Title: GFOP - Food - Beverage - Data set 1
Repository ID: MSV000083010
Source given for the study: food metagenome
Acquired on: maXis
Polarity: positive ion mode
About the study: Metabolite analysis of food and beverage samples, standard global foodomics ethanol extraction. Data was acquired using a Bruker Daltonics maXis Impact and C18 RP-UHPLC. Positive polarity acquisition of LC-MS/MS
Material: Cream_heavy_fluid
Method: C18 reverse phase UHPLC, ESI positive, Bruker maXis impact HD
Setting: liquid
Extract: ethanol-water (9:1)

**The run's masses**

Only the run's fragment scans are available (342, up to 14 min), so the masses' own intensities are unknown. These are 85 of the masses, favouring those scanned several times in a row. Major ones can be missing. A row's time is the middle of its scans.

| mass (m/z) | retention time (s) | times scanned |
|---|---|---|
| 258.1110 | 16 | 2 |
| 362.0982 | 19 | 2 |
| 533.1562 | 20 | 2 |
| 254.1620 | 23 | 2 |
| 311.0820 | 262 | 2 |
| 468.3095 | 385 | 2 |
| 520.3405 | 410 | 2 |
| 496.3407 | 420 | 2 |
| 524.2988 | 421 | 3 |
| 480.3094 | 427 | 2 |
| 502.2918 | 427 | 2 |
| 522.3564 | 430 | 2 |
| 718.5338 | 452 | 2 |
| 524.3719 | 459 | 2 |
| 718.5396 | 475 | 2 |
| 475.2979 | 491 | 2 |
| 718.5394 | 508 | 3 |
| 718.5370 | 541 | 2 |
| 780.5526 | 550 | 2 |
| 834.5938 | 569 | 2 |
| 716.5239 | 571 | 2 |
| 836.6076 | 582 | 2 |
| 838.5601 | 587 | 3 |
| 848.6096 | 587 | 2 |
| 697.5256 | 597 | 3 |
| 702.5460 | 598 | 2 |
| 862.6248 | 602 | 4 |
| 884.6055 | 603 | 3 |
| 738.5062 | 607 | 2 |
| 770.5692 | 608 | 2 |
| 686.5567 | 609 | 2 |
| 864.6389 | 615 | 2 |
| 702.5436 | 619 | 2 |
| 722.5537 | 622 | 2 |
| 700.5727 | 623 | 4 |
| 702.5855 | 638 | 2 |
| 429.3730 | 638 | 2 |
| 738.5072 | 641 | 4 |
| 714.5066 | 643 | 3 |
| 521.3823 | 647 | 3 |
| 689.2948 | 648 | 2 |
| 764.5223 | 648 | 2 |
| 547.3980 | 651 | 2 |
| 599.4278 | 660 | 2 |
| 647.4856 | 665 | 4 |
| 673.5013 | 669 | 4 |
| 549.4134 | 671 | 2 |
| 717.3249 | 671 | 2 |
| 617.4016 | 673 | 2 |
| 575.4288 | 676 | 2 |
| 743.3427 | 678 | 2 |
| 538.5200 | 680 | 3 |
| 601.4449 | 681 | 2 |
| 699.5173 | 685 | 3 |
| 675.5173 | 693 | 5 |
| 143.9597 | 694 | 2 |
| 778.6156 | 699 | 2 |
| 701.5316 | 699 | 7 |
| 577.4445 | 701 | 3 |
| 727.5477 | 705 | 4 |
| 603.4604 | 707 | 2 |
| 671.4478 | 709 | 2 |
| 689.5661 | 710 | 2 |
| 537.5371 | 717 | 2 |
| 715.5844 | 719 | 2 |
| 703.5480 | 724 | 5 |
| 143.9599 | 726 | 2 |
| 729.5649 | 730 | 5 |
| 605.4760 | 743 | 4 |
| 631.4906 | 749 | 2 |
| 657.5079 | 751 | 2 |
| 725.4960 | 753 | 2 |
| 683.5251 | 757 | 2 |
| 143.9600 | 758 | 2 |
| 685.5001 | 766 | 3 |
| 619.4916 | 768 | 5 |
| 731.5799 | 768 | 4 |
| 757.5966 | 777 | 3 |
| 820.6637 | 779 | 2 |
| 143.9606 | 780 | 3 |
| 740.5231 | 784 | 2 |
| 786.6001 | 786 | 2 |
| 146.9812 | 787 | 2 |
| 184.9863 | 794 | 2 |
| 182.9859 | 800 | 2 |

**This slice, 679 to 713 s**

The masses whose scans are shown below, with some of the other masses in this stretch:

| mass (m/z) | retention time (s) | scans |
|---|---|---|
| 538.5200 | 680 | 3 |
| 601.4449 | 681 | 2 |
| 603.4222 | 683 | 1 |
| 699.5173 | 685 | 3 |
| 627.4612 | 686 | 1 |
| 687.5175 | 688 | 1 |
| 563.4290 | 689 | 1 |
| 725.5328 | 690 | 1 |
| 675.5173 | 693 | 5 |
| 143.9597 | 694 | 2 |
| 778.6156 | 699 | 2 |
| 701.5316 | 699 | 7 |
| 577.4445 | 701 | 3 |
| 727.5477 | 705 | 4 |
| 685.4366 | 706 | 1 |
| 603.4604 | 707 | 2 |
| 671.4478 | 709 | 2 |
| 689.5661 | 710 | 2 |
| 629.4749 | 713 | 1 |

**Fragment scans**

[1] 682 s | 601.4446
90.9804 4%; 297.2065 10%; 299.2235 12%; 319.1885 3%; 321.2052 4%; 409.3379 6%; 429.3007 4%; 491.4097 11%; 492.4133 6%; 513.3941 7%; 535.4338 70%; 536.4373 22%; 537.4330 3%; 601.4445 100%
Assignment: Best ion formula, uncertain: C35H62NaO6+.
Peaks:
90.9804 C3NaO2+
299.2235 C17H31O4+
319.1885 C17H28NaO4+
321.2052 C17H30NaO4+
429.3007 C25H42NaO4+
535.4338 C31H60NaO5+
601.4445 C35H62NaO6+ precursor

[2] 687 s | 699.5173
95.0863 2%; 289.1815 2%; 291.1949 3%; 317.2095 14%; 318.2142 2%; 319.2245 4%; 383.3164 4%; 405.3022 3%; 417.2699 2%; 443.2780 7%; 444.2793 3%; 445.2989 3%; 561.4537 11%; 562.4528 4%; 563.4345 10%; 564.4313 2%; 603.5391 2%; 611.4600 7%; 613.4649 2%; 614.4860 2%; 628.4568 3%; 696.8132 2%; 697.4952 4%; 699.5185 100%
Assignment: Best ion formula, uncertain: C41H72NaO7+. Estimated probability 0.69.
Peaks:
95.0863 C7H11+
289.1815 C18H25O3+
291.1949 C16H28NaO3+
317.2095 C18H30NaO3+
319.2245 C18H32NaO3+
405.3022 C25H41O4+
443.2780 C25H40NaO5+
445.2989 C27H41O5+
699.5185 C41H72NaO7+ precursor

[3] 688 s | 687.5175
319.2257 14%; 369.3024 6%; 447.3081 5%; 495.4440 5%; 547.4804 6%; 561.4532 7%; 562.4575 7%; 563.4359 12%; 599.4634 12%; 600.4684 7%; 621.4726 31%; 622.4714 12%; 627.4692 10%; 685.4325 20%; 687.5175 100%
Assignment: Reads as inorganic or metal-containing ion. A better scan would help confirm this. Estimated probability 0.61.

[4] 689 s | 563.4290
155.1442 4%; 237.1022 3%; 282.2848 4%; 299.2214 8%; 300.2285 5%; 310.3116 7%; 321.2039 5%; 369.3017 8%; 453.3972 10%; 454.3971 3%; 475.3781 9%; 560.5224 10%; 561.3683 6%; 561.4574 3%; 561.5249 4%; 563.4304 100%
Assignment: Best ion formula, uncertain: C32H60NaO6+.
Peaks:
155.1442 C10H19O+
299.2214 C15H32NaO4+
321.2039 C17H30NaO4+
453.3972 C28H53O4+
475.3781 C28H52NaO4+
563.4304 C32H60NaO6+ precursor

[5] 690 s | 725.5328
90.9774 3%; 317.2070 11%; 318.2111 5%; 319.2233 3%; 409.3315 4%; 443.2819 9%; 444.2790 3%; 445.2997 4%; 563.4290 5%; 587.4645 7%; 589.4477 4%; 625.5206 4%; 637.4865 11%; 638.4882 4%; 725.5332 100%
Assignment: Best ion formula, uncertain: C43H74NaO7+. A better scan would help confirm this. Estimated probability 0.72.
Peaks:
443.2819 C27H39O5+
445.2997 C27H41O5+
563.4290 C32H60NaO6+
725.5332 C43H74NaO7+ precursor

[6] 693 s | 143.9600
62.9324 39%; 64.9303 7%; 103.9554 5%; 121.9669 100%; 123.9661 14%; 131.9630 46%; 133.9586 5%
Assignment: Reads as inorganic or metal-containing ion. Estimated probability 0.80.

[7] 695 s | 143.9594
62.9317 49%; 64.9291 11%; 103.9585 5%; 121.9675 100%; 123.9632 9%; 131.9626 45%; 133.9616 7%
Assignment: Reads as inorganic or metal-containing ion. Estimated probability 0.80.

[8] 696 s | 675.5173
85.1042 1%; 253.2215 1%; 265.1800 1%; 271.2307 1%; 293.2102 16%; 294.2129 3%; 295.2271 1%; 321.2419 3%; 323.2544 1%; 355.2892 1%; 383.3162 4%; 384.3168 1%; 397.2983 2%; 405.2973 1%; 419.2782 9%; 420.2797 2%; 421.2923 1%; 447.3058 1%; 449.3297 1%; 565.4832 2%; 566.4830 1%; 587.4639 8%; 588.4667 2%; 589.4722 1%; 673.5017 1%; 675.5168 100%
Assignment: Best ion formula, uncertain: C39H72NaO7+.
Peaks:
293.2102 C16H30NaO3+
321.2419 C18H34NaO3+
397.2983 C23H41O5+
419.2782 C23H40NaO5+
449.3297 C27H45O5+
675.5168 C39H72NaO7+ precursor

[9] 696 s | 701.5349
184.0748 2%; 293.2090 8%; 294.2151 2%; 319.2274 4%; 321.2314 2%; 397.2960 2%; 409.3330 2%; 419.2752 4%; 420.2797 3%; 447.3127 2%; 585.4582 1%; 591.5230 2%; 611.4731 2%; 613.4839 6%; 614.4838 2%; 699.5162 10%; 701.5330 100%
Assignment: Best ion formula, uncertain: C41H74NaO7+. A better scan would help confirm this. Estimated probability 0.80.
Peaks:
293.2090 C16H30NaO3+
591.5230 C34H71O7+
701.5330 C41H74NaO7+ precursor

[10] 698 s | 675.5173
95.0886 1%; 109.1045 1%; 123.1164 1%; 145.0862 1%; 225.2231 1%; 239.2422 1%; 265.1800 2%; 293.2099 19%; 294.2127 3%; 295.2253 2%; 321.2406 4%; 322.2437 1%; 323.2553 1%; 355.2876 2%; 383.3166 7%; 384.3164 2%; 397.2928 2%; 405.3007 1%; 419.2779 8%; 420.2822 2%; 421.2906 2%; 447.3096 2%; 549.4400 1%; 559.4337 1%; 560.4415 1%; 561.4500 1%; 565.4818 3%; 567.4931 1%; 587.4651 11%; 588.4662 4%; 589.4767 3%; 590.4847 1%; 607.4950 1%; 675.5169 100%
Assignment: Best ion formula, uncertain: C39H72NaO7+.
Peaks:
293.2099 C16H30NaO3+
295.2253 C16H32NaO3+
321.2406 C18H34NaO3+
355.2876 C21H39O4+
397.2928 C21H42NaO5+
419.2779 C23H40NaO5+
447.3096 C25H44NaO5+
559.4337 C33H60NaO5+
565.4818 C33H66NaO5+
587.4651 C35H64NaO5+
675.5169 C39H72NaO7+ precursor

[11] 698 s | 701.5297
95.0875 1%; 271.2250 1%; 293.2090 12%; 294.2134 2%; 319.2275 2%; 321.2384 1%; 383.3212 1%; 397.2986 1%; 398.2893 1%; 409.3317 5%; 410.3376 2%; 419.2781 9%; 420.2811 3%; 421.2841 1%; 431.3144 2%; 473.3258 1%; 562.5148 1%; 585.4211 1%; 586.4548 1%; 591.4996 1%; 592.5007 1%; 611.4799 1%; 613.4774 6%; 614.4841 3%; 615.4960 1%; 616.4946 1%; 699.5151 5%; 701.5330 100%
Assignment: Best ion formula, uncertain: C41H74NaO7+.
Peaks:
293.2090 C16H30NaO3+
397.2986 C23H41O5+
419.2781 C23H40NaO5+
431.3144 C25H44NaO4+
473.3258 C27H46NaO5+
701.5330 C41H74NaO7+ precursor

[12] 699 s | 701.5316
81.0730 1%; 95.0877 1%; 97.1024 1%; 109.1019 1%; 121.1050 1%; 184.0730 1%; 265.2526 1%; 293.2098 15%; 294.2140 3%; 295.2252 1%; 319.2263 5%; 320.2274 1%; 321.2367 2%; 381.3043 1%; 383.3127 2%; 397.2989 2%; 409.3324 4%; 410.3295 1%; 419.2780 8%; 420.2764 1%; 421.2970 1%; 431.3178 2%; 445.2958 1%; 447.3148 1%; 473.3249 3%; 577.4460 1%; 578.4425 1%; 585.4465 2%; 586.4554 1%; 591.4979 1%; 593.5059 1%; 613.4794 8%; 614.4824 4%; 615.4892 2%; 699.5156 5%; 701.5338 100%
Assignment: Best ion formula, uncertain: C41H74NaO7+.
Peaks:
97.1024 C7H13+
109.1019 C8H13+
265.2526 C16H34NaO+
293.2098 C16H30NaO3+
295.2252 C16H32NaO3+
319.2263 C18H32NaO3+
397.2989 C23H41O5+
419.2780 C23H40NaO5+
445.2958 C25H42NaO5+
447.3148 C27H43O5+
473.3249 C27H46NaO5+
577.4460 C33H62NaO6+
591.4979 C35H68NaO5+
701.5338 C41H74NaO7+ precursor

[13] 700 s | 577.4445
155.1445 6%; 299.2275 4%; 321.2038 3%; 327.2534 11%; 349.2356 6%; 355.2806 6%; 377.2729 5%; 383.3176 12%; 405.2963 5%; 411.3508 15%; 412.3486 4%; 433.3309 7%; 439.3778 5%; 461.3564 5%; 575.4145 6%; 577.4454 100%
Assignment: Ion C33H62NaO6+, likely [M+Na]+ of C33H62O6; structure open. Estimated probability 0.87.
Peaks:
155.1445 C10H19O+
321.2038 C17H30NaO4+
349.2356 C19H34NaO4+
383.3176 C23H43O4+
411.3508 C25H47O4+
433.3309 C25H46NaO4+
439.3778 C25H52NaO4+
577.4454 C33H62NaO6+ precursor

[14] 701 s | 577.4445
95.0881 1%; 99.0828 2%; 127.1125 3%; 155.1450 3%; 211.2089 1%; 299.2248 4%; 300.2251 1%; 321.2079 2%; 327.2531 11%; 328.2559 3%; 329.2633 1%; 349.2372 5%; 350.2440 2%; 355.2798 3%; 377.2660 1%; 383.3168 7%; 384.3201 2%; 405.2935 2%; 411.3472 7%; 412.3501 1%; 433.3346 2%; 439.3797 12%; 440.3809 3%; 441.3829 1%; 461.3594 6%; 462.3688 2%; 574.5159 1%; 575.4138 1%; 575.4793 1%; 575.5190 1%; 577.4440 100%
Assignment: Best ion formula, uncertain: C33H62NaO6+.
Peaks:
127.1125 C8H15O+
299.2248 C17H31O4+
349.2372 C19H34NaO4+
577.4440 C33H62NaO6+ precursor

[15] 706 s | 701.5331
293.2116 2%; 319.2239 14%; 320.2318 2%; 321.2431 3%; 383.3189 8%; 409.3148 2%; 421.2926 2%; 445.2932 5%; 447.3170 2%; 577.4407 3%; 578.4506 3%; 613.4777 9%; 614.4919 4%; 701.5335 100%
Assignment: Best ion formula, uncertain: C41H74NaO7+. A better scan would help confirm this.

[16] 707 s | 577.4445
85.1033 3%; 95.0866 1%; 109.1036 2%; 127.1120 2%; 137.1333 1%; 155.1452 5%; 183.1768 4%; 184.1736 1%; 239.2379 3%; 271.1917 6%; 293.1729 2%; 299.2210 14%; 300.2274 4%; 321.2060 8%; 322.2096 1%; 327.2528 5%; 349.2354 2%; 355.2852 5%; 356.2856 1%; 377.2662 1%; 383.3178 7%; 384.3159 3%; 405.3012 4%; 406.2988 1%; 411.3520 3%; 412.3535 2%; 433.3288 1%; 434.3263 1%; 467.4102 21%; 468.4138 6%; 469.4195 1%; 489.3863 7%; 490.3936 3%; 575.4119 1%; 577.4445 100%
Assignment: Best ion formula, uncertain: C33H62NaO6+.
Peaks:
95.0866 C7H11+
127.1120 C8H15O+
137.1333 C10H17+
239.2379 C16H31O+
271.1917 C15H27O4+
293.1729 C15H26NaO4+
299.2210 C15H32NaO4+
321.2060 C17H30NaO4+
327.2528 C17H36NaO4+
349.2354 C19H34NaO4+
383.3178 C23H43O4+
405.3012 C23H42NaO4+
577.4445 C33H62NaO6+ precursor

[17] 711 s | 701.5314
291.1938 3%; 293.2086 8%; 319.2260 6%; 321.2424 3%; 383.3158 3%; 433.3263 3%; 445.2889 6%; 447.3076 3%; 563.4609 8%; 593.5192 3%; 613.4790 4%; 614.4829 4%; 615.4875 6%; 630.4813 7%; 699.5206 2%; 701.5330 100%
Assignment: Best ion formula, uncertain: C41H74NaO7+. A better scan would help confirm this.

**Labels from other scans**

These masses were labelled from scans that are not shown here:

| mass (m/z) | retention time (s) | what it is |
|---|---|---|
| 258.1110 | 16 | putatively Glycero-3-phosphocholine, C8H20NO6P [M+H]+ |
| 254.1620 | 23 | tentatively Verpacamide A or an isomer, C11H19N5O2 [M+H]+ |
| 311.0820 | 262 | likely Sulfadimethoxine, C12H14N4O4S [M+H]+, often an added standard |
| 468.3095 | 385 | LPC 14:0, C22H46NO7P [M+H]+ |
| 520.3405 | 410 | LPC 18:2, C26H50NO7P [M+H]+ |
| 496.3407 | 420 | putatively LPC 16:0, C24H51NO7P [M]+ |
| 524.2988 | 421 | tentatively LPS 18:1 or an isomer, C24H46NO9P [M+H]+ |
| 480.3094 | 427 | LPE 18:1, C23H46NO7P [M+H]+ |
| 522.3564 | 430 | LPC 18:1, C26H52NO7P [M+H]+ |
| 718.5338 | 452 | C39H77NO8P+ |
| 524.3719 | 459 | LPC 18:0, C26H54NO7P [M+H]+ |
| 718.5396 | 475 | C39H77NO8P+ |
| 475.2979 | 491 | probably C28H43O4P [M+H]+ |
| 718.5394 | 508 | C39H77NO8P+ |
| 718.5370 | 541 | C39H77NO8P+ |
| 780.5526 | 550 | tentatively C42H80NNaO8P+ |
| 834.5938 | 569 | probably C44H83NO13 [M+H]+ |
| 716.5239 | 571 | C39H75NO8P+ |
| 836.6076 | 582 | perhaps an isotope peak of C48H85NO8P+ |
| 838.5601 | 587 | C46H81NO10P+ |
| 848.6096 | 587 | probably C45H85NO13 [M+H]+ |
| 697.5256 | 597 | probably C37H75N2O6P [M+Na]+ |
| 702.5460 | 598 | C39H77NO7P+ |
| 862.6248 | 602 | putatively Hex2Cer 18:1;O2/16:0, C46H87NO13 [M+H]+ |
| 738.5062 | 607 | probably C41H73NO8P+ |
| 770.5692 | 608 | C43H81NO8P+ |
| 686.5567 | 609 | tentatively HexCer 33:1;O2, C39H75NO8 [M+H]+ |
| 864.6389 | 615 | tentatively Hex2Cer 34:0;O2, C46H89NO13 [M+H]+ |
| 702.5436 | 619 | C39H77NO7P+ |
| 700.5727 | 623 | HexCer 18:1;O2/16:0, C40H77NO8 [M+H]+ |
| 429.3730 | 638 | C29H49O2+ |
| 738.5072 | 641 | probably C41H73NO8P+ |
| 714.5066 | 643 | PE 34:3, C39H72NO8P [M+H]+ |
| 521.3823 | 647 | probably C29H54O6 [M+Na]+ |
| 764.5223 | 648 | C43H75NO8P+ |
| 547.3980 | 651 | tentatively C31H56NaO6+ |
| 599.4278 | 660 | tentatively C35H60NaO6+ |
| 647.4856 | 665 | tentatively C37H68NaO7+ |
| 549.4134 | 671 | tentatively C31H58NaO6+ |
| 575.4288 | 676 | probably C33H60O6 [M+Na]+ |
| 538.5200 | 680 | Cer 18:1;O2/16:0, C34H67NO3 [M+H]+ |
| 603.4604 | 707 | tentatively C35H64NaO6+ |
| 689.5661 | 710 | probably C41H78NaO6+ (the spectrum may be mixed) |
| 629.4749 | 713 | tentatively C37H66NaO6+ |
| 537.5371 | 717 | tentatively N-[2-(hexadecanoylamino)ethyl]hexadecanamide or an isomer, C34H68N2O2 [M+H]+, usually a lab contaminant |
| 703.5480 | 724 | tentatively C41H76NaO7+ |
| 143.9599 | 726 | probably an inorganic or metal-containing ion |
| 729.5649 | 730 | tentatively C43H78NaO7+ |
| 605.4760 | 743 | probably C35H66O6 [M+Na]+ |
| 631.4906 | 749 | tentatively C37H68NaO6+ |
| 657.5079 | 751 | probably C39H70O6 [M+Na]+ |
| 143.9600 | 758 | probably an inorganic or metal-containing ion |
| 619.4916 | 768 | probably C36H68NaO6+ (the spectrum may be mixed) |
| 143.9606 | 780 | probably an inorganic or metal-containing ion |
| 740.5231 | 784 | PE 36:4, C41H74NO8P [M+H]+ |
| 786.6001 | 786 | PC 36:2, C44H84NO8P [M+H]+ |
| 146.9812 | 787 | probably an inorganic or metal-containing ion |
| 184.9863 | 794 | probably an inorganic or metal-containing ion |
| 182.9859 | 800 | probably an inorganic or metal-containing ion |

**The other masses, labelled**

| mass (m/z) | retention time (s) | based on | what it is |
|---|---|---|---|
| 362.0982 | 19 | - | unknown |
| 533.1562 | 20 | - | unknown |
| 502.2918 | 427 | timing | probably [M+Na]+ of the molecule that gives 480.3094 (LPE 18:1) |
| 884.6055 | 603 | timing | probably [M+Na]+ of the molecule that gives 862.6248 (putatively Hex2Cer 18:1;O2/16:0) |
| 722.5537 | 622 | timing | probably [M+Na]+ of the molecule that gives 700.5727 (HexCer 18:1;O2/16:0) |
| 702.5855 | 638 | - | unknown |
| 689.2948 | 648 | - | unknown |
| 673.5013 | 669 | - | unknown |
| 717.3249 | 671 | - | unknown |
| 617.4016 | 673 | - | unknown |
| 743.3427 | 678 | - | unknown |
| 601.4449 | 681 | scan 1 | tentatively C35H62NaO6+ |
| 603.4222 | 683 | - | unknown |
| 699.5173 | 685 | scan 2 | tentatively C41H72NaO7+ |
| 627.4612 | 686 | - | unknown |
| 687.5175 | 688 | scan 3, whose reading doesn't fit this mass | unknown |
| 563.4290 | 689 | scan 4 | tentatively C32H60NaO6+ |
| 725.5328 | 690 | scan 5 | tentatively C43H74NaO7+ |
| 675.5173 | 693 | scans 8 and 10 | tentatively C39H72NaO7+ |
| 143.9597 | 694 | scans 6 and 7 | probably an inorganic or metal-containing ion |
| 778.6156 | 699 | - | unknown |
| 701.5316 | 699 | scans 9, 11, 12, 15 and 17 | tentatively C41H74NaO7+ |
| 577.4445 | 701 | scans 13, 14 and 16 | probably C33H62O6 [M+Na]+ |
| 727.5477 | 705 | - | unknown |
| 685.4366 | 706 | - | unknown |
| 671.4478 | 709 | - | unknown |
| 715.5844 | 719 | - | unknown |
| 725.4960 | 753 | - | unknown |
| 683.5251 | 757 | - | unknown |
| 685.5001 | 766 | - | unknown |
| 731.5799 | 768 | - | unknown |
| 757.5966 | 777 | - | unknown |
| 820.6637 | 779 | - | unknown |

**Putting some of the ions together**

- At 427 s, 2 masses probably come from one molecule, LPE 18:1 (C23H46NO7P): 480.3094 [M+H]+ and 502.2918 [M+Na]+.
- At 602 s, 2 masses probably come from one molecule, putatively Hex2Cer 18:1;O2/16:0 (C46H87NO13): 862.6248 [M+H]+ and 884.6055 [M+Na]+.
- At 623 s, 2 masses probably come from one molecule, HexCer 18:1;O2/16:0 (C40H77NO8): 700.5727 [M+H]+ and 722.5537 [M+Na]+.